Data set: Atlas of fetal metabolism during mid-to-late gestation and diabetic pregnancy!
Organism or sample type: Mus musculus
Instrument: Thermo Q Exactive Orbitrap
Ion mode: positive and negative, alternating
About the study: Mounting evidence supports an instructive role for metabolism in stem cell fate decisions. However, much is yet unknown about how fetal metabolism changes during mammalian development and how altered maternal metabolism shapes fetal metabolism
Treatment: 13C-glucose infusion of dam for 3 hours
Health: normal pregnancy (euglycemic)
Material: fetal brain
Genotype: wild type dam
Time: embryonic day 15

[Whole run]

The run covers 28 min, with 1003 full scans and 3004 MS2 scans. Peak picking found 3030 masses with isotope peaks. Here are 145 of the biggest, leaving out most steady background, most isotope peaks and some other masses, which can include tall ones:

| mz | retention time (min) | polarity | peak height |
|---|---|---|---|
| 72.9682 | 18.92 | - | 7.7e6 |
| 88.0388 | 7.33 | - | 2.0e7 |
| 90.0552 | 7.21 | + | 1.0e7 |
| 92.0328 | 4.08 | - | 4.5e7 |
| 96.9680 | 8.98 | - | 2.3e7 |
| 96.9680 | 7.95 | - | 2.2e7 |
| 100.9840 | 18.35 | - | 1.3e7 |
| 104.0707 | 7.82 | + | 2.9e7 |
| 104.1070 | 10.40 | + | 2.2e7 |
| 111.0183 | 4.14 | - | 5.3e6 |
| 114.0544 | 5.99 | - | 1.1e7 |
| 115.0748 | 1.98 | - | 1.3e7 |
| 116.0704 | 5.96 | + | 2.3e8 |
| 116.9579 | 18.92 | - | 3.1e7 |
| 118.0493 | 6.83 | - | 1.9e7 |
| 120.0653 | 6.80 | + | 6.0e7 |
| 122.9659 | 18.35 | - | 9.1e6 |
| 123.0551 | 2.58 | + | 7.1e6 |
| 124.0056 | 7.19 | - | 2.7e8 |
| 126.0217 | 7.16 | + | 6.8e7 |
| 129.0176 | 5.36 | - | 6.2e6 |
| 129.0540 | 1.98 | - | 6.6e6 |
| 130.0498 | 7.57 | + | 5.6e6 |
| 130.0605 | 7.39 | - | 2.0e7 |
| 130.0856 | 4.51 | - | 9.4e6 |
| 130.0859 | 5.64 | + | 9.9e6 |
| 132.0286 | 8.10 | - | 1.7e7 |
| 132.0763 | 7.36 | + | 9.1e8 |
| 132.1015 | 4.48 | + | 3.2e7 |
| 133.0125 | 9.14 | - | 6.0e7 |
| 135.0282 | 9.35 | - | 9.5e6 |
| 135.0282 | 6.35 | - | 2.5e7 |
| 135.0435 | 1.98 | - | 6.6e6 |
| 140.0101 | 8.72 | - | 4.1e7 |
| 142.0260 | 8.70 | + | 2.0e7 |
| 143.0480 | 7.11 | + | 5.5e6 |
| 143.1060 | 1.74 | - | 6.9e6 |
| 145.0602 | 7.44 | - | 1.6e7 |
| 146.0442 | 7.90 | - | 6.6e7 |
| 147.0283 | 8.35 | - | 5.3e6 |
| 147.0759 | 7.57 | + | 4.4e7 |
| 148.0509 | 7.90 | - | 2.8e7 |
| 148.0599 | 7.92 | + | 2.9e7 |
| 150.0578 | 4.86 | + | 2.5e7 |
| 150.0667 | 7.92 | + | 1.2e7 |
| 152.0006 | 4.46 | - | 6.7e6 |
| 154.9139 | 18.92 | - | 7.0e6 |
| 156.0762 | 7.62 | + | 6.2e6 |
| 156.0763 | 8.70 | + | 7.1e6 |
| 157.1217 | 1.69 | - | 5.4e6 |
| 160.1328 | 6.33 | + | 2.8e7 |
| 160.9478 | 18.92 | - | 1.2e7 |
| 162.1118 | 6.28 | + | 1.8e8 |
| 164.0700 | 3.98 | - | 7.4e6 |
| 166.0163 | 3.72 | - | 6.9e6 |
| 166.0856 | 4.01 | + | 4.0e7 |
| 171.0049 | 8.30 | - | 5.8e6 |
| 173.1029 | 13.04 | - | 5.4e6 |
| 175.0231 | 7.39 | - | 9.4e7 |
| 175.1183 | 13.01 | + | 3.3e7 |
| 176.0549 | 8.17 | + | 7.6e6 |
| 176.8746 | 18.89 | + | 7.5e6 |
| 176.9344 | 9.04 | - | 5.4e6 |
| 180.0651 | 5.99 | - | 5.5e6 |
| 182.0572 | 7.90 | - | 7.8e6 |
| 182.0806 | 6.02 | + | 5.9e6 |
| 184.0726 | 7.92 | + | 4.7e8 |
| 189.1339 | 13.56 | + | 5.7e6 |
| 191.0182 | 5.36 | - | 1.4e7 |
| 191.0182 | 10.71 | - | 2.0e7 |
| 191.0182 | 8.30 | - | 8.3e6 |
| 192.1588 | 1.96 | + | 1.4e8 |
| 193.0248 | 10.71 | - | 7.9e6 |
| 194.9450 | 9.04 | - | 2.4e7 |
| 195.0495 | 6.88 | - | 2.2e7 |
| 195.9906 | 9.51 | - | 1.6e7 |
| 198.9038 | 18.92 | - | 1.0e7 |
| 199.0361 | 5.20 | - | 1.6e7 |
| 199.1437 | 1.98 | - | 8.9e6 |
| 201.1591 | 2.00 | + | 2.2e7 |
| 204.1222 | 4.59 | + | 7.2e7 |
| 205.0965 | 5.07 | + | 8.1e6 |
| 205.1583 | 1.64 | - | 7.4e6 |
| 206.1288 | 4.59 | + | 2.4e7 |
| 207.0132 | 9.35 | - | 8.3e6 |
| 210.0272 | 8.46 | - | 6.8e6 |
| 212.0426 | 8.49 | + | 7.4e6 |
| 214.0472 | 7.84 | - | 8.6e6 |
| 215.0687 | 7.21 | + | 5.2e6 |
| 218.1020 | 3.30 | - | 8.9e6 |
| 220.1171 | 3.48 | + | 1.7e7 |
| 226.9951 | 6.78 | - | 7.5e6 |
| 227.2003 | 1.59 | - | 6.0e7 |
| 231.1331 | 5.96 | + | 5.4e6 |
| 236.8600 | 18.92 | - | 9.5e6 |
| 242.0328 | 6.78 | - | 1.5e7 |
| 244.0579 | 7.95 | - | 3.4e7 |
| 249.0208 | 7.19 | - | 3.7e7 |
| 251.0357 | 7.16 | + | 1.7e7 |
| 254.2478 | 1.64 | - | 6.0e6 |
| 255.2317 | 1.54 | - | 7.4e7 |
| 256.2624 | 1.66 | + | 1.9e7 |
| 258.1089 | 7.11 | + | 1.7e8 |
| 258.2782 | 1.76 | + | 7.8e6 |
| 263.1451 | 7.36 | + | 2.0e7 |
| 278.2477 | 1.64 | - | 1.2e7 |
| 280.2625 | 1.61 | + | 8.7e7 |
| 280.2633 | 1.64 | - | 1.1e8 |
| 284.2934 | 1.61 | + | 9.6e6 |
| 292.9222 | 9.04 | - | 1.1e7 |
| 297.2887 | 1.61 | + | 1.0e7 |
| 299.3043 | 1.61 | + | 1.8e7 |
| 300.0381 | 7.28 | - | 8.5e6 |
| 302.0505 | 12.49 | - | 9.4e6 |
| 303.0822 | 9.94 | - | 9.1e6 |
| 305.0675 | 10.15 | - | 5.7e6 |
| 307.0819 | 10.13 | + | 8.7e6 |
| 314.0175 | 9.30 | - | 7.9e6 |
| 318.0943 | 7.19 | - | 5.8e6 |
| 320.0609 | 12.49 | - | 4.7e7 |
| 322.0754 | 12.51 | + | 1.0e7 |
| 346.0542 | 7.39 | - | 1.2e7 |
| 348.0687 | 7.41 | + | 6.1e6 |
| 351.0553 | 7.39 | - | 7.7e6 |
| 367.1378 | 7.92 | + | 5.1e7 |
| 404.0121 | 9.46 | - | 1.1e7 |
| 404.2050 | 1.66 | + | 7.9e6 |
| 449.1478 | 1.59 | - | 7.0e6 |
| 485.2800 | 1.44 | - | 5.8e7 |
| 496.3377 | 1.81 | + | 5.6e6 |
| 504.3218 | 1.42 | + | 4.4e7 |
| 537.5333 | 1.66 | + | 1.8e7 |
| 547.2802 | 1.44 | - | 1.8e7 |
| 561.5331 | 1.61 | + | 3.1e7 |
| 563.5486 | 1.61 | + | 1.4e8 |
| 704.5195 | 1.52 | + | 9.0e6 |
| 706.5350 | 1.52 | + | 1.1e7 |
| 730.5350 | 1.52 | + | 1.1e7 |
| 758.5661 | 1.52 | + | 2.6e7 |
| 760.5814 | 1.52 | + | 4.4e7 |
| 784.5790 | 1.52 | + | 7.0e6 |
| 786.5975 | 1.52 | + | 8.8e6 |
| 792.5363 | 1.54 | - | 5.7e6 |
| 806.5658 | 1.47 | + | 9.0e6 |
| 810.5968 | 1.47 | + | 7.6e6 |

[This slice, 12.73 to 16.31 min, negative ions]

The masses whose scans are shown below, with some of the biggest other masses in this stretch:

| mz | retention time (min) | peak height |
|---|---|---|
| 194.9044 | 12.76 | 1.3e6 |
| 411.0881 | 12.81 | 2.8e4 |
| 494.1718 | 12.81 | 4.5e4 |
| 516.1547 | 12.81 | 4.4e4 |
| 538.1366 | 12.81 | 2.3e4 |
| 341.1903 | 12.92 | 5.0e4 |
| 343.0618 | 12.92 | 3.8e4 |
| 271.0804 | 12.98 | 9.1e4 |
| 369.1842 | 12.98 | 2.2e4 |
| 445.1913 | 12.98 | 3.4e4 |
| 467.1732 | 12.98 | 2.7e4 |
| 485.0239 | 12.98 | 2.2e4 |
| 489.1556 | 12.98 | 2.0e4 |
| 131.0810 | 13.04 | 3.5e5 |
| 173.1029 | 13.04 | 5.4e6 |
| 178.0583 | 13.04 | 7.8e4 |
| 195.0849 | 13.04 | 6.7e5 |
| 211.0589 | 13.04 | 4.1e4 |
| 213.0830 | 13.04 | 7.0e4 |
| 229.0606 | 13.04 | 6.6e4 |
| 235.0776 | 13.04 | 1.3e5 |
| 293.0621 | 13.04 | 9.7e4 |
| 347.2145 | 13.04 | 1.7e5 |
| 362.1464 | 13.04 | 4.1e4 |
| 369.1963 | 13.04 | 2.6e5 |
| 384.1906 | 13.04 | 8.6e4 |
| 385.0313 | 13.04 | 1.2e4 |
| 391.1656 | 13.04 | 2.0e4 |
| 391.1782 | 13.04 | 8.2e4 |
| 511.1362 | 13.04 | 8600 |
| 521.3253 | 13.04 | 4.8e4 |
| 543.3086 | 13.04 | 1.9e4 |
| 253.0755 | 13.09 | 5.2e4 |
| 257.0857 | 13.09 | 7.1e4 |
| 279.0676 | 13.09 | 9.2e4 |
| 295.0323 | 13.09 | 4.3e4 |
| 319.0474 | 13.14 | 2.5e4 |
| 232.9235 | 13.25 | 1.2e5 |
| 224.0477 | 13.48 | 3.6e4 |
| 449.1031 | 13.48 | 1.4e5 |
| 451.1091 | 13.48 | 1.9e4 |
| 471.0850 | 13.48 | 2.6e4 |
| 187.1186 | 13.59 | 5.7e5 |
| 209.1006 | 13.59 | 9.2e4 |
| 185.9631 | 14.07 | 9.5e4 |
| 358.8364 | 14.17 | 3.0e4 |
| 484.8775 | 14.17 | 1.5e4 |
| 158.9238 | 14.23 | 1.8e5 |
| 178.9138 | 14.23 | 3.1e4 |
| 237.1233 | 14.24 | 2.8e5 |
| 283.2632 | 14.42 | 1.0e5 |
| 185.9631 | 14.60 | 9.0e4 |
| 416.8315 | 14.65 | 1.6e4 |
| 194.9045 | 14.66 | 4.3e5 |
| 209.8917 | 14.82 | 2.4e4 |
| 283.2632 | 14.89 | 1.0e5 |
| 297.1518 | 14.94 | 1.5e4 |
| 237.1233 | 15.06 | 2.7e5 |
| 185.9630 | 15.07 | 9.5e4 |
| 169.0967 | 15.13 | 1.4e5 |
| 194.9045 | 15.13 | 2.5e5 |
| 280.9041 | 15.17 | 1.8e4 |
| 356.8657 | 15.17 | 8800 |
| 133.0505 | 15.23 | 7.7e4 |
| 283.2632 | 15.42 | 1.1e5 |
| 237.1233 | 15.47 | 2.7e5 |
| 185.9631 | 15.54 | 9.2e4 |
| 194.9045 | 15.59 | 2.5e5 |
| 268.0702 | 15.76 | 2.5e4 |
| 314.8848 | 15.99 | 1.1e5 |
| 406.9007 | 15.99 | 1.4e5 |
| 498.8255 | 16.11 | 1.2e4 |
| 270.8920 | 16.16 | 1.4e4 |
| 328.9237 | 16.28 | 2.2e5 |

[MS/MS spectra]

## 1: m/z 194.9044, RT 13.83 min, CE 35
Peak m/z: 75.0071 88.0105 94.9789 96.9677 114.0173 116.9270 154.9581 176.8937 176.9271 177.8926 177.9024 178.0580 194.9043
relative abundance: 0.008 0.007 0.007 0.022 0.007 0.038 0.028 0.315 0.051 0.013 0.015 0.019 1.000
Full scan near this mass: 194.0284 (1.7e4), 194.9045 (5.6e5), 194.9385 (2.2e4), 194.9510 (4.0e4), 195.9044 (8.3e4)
Likely inorganic or metal-containing ion. Estimated probability 0.80.

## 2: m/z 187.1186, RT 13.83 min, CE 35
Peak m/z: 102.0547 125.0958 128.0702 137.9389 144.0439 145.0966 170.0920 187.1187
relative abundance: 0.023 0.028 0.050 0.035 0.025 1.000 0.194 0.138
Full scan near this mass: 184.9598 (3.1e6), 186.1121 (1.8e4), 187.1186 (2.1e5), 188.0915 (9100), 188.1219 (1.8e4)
Tentatively Homoarginine, N=C(N)NCCCCC(N)C(=O)O (C7H16N4O2, [M-H]-). Much of the strong signal is not assigned to this ion.

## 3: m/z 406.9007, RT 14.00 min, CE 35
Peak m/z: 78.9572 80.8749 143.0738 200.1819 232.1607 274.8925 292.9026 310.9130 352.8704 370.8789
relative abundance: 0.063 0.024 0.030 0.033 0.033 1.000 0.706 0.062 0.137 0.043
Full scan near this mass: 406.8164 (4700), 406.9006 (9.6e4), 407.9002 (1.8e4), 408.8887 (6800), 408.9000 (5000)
Likely inorganic or metal-containing ion. Estimated probability 0.80.

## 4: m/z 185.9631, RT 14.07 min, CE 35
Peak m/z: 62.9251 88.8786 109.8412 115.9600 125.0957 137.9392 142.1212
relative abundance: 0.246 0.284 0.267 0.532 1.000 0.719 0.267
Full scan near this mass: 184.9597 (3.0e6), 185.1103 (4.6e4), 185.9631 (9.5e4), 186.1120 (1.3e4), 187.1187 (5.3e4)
Likely inorganic or metal-containing ion. This scan alone may not settle the call. Estimated probability 0.78.

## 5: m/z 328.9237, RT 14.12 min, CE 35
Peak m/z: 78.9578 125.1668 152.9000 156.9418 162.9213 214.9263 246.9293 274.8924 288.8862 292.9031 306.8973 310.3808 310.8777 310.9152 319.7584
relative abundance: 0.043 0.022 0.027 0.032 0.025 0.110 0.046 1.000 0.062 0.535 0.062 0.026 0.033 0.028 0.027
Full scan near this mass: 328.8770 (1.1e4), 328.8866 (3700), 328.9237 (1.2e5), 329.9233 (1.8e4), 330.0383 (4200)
Likely inorganic or metal-containing ion. Estimated probability 0.80.

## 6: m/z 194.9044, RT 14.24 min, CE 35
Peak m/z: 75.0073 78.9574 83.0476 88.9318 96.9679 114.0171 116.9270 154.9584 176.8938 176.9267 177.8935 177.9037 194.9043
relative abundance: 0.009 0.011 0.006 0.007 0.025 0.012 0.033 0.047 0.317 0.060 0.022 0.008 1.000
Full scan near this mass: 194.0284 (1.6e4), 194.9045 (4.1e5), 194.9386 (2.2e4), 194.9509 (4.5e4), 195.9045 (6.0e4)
Likely inorganic or metal-containing ion. Estimated probability 0.80.

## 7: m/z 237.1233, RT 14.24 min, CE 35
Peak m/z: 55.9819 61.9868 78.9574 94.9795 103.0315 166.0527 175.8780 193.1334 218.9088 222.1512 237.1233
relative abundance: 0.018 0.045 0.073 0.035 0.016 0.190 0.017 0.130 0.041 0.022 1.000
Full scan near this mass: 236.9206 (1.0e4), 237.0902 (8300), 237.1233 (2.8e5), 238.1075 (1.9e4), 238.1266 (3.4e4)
Best ion formula, uncertain: C12H17N2O3-. This scan alone may not settle the call.

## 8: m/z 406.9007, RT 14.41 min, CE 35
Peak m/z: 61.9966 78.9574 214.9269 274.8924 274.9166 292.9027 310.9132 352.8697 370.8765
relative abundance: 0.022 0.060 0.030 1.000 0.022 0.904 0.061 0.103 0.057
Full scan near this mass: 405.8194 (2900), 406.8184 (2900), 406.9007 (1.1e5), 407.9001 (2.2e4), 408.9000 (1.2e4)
Likely inorganic or metal-containing ion. Estimated probability 0.80.

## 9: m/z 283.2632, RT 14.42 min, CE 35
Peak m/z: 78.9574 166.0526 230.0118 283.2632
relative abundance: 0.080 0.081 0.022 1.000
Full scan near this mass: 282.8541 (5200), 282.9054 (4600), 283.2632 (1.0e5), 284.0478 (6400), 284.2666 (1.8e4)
The ion is C18H35O2-.

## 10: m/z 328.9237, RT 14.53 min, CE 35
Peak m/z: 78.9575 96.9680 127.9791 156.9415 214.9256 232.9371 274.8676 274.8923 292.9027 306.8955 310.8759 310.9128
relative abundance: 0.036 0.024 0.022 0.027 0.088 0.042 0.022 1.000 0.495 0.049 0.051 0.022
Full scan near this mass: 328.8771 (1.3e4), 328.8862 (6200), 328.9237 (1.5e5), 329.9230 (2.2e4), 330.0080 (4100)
Likely inorganic or metal-containing ion. Estimated probability 0.80.

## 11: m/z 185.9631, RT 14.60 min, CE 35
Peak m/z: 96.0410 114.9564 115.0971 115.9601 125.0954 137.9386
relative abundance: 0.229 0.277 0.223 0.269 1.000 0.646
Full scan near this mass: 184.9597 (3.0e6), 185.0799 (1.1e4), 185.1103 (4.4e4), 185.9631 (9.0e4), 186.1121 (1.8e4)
Likely inorganic or metal-containing ion. Estimated probability 0.80.

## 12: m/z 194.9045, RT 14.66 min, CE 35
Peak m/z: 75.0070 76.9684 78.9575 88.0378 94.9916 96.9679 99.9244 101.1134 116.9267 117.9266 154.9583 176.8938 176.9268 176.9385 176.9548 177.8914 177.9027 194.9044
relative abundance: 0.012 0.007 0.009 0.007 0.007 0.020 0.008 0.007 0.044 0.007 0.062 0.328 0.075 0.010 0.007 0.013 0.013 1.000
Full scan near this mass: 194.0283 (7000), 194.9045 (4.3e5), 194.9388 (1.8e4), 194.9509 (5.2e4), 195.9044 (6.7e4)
Likely inorganic or metal-containing ion. Estimated probability 0.80.

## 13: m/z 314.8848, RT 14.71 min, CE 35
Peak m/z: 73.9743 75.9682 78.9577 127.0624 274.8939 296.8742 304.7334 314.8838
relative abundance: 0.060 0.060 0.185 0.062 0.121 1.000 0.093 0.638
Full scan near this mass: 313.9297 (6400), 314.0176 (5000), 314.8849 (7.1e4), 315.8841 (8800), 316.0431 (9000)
Likely inorganic or metal-containing ion. This scan alone may not settle the call. Estimated probability 0.78.

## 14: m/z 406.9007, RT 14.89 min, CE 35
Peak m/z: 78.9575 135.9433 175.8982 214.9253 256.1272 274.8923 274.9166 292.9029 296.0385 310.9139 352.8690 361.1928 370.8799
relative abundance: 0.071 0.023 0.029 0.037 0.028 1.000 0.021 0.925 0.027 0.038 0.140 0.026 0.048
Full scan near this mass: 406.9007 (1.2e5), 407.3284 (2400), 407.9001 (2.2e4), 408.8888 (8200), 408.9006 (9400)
Likely inorganic or metal-containing ion. Estimated probability 0.80.

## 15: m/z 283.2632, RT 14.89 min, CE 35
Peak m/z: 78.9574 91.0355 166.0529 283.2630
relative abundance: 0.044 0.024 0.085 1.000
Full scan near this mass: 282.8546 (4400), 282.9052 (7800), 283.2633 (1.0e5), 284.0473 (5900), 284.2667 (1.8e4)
Best ion formula, uncertain: C18H35O2-.

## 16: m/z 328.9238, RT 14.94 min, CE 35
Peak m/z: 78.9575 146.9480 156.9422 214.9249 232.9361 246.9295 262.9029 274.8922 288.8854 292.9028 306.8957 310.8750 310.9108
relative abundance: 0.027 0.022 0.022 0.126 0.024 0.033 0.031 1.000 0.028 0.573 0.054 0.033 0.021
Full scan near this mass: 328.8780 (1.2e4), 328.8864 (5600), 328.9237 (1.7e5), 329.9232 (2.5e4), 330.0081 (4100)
Likely inorganic or metal-containing ion. Estimated probability 0.80.

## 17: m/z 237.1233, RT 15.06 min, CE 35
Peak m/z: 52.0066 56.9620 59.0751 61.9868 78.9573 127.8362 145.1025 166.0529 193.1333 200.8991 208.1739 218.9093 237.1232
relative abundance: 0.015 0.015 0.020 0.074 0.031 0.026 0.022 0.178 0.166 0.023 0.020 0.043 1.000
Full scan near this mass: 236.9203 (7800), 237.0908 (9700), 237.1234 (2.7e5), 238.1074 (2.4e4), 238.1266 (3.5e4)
Best ion formula, uncertain: C12H17N2O3-. This scan alone may not settle the call.

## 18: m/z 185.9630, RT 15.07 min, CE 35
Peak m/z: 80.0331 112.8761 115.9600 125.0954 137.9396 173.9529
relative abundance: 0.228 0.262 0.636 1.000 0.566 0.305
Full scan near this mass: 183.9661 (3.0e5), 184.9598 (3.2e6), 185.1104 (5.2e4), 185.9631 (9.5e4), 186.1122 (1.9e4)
Likely inorganic or metal-containing ion. This scan alone may not settle the call. Estimated probability 0.78.

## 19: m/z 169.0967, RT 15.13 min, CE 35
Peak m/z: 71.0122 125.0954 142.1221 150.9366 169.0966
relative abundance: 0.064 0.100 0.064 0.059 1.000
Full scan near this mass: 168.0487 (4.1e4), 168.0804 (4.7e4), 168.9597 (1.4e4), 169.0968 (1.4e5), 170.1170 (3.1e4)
Best ion formula, uncertain: C8H13N2O2-. This scan alone may not settle the call.

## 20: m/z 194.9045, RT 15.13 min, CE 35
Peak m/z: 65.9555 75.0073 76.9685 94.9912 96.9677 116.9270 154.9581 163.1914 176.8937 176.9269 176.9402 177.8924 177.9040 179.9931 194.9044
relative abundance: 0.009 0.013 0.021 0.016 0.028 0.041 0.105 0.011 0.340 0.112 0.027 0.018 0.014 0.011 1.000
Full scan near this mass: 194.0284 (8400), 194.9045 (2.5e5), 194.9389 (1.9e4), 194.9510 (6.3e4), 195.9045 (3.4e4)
Likely inorganic or metal-containing ion. Estimated probability 0.80.

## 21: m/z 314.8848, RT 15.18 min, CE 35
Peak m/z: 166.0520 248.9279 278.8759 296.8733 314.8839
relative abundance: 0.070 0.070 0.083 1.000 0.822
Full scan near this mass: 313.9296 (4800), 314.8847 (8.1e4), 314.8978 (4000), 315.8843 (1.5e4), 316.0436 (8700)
Likely inorganic or metal-containing ion. This scan alone may not settle the call. Estimated probability 0.78.

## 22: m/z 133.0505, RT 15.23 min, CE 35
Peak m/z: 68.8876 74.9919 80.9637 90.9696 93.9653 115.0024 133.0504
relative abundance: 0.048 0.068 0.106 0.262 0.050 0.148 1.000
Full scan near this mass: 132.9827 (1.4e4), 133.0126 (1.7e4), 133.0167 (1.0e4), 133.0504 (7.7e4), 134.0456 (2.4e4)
Best ion formula, uncertain: C5H9O4-. This scan alone may not settle the call.

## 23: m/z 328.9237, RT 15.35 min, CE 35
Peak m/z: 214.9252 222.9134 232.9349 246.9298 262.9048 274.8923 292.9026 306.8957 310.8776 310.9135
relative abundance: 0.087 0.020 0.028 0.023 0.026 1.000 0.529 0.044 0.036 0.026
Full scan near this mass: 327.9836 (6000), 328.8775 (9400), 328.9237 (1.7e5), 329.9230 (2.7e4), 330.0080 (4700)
Likely inorganic or metal-containing ion. Estimated probability 0.80.

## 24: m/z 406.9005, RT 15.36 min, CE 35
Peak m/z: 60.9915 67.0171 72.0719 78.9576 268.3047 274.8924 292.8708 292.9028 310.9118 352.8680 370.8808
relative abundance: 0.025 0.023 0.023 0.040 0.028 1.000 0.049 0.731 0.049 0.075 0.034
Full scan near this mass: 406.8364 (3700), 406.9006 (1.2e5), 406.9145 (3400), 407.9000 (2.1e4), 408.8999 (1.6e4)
Likely inorganic or metal-containing ion. Estimated probability 0.80.

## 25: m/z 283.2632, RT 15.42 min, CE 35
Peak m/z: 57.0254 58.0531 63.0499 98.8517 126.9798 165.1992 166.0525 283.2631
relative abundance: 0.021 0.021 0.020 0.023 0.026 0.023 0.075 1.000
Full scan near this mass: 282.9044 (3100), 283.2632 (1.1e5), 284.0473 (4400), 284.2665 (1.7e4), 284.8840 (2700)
Best ion formula, uncertain: C18H35O2-.

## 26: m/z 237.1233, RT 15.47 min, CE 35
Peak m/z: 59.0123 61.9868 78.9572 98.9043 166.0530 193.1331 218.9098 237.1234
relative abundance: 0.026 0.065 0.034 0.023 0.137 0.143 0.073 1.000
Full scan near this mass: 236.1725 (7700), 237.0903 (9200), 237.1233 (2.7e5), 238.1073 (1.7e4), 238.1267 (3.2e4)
Best ion formula, uncertain: C12H17N2O3-. This scan alone may not settle the call.

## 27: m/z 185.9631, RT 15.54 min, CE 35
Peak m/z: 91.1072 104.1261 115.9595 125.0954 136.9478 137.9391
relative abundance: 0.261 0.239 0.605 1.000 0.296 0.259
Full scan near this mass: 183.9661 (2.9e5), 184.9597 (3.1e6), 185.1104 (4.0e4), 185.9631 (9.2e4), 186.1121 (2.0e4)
Likely inorganic or metal-containing ion. Estimated probability 0.80.

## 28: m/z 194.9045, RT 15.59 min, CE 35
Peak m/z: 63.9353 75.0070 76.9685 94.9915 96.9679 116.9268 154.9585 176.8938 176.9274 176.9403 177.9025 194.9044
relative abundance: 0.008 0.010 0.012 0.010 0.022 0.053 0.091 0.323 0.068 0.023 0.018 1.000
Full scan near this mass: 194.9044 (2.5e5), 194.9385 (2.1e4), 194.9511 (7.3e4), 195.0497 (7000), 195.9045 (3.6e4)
Likely inorganic or metal-containing ion. Estimated probability 0.80.

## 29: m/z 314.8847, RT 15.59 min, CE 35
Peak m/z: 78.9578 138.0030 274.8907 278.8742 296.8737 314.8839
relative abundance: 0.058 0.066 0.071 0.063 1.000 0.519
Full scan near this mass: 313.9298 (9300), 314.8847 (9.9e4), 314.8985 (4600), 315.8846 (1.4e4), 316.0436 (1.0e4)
Likely inorganic or metal-containing ion. This scan alone may not settle the call. Estimated probability 0.78.

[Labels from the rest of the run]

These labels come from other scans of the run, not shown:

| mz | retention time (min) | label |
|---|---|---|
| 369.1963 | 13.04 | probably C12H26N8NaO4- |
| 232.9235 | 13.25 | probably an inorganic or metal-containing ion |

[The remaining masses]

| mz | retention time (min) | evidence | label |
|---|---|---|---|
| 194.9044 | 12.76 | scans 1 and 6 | probably an inorganic or metal-containing ion |
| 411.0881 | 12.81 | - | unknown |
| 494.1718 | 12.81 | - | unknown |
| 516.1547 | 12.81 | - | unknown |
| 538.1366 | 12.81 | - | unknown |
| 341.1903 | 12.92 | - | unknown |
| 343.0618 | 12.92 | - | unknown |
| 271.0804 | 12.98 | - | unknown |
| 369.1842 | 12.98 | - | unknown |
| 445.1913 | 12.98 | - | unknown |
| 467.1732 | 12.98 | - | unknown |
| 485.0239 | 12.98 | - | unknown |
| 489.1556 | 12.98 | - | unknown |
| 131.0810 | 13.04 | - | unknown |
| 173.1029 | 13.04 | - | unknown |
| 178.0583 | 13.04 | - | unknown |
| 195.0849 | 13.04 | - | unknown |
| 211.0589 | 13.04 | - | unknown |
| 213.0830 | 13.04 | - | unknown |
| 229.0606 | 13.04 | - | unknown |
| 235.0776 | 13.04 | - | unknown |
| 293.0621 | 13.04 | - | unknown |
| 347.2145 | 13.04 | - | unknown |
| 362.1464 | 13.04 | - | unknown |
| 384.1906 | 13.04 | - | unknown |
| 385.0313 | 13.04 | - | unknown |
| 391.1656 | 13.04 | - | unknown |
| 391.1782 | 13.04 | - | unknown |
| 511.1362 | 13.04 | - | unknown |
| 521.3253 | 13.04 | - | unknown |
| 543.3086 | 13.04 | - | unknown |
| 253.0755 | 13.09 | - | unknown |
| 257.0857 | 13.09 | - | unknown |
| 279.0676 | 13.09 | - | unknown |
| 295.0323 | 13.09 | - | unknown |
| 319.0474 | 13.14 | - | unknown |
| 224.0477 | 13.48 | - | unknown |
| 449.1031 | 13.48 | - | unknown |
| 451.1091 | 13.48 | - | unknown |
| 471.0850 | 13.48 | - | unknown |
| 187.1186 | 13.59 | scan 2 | tentatively Homoarginine, C7H16N4O2 [M-H]- (the spectrum may be mixed) |
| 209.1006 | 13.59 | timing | probably [M+Na-2H]- of the molecule that gives 187.1186 (tentatively Homoarginine) |
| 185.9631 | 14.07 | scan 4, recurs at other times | probably an inorganic or metal-containing ion (perhaps background, or a peak's tail) |
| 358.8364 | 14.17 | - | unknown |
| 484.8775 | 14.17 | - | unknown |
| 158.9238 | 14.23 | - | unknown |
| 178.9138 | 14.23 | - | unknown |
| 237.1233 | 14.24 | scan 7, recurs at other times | tentatively C12H17N2O3- (perhaps background, or a peak's tail) |
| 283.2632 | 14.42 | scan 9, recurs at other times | probably C18H35O2- (perhaps background, or a peak's tail) |
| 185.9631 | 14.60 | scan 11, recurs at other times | probably an inorganic or metal-containing ion (perhaps background, or a peak's tail) |
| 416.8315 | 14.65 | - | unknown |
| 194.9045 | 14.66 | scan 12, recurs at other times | probably an inorganic or metal-containing ion (perhaps background, or a peak's tail) |
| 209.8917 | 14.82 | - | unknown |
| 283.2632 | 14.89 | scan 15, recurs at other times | tentatively C18H35O2- (perhaps background, or a peak's tail) |
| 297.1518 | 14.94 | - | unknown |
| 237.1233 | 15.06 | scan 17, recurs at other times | tentatively C12H17N2O3- (perhaps background, or a peak's tail) |
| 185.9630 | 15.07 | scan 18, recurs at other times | probably an inorganic or metal-containing ion (perhaps background, or a peak's tail) |
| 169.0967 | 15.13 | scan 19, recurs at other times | tentatively C8H13N2O2- (perhaps background, or a peak's tail) |
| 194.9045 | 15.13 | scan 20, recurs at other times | probably an inorganic or metal-containing ion (perhaps background, or a peak's tail) |
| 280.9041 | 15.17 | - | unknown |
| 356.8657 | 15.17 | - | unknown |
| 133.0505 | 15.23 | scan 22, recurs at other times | tentatively C5H9O4- (perhaps background, or a peak's tail) |
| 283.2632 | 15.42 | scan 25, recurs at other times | tentatively C18H35O2- (perhaps background, or a peak's tail) |
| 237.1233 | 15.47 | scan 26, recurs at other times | tentatively C12H17N2O3- (perhaps background, or a peak's tail) |
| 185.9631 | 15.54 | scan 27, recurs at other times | probably an inorganic or metal-containing ion (perhaps background, or a peak's tail) |
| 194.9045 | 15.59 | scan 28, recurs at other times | probably an inorganic or metal-containing ion (perhaps background, or a peak's tail) |
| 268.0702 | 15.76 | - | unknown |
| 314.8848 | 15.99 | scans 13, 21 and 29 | probably an inorganic or metal-containing ion |
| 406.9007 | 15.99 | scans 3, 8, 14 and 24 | probably an inorganic or metal-containing ion |
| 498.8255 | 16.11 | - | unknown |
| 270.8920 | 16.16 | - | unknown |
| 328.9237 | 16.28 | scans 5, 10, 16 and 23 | probably an inorganic or metal-containing ion |

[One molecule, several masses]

- At 13.59 min, 2 masses probably come from one molecule, tentatively Homoarginine (C7H16N4O2): 187.1186 [M-H]- and 209.1006 [M+Na-2H]-.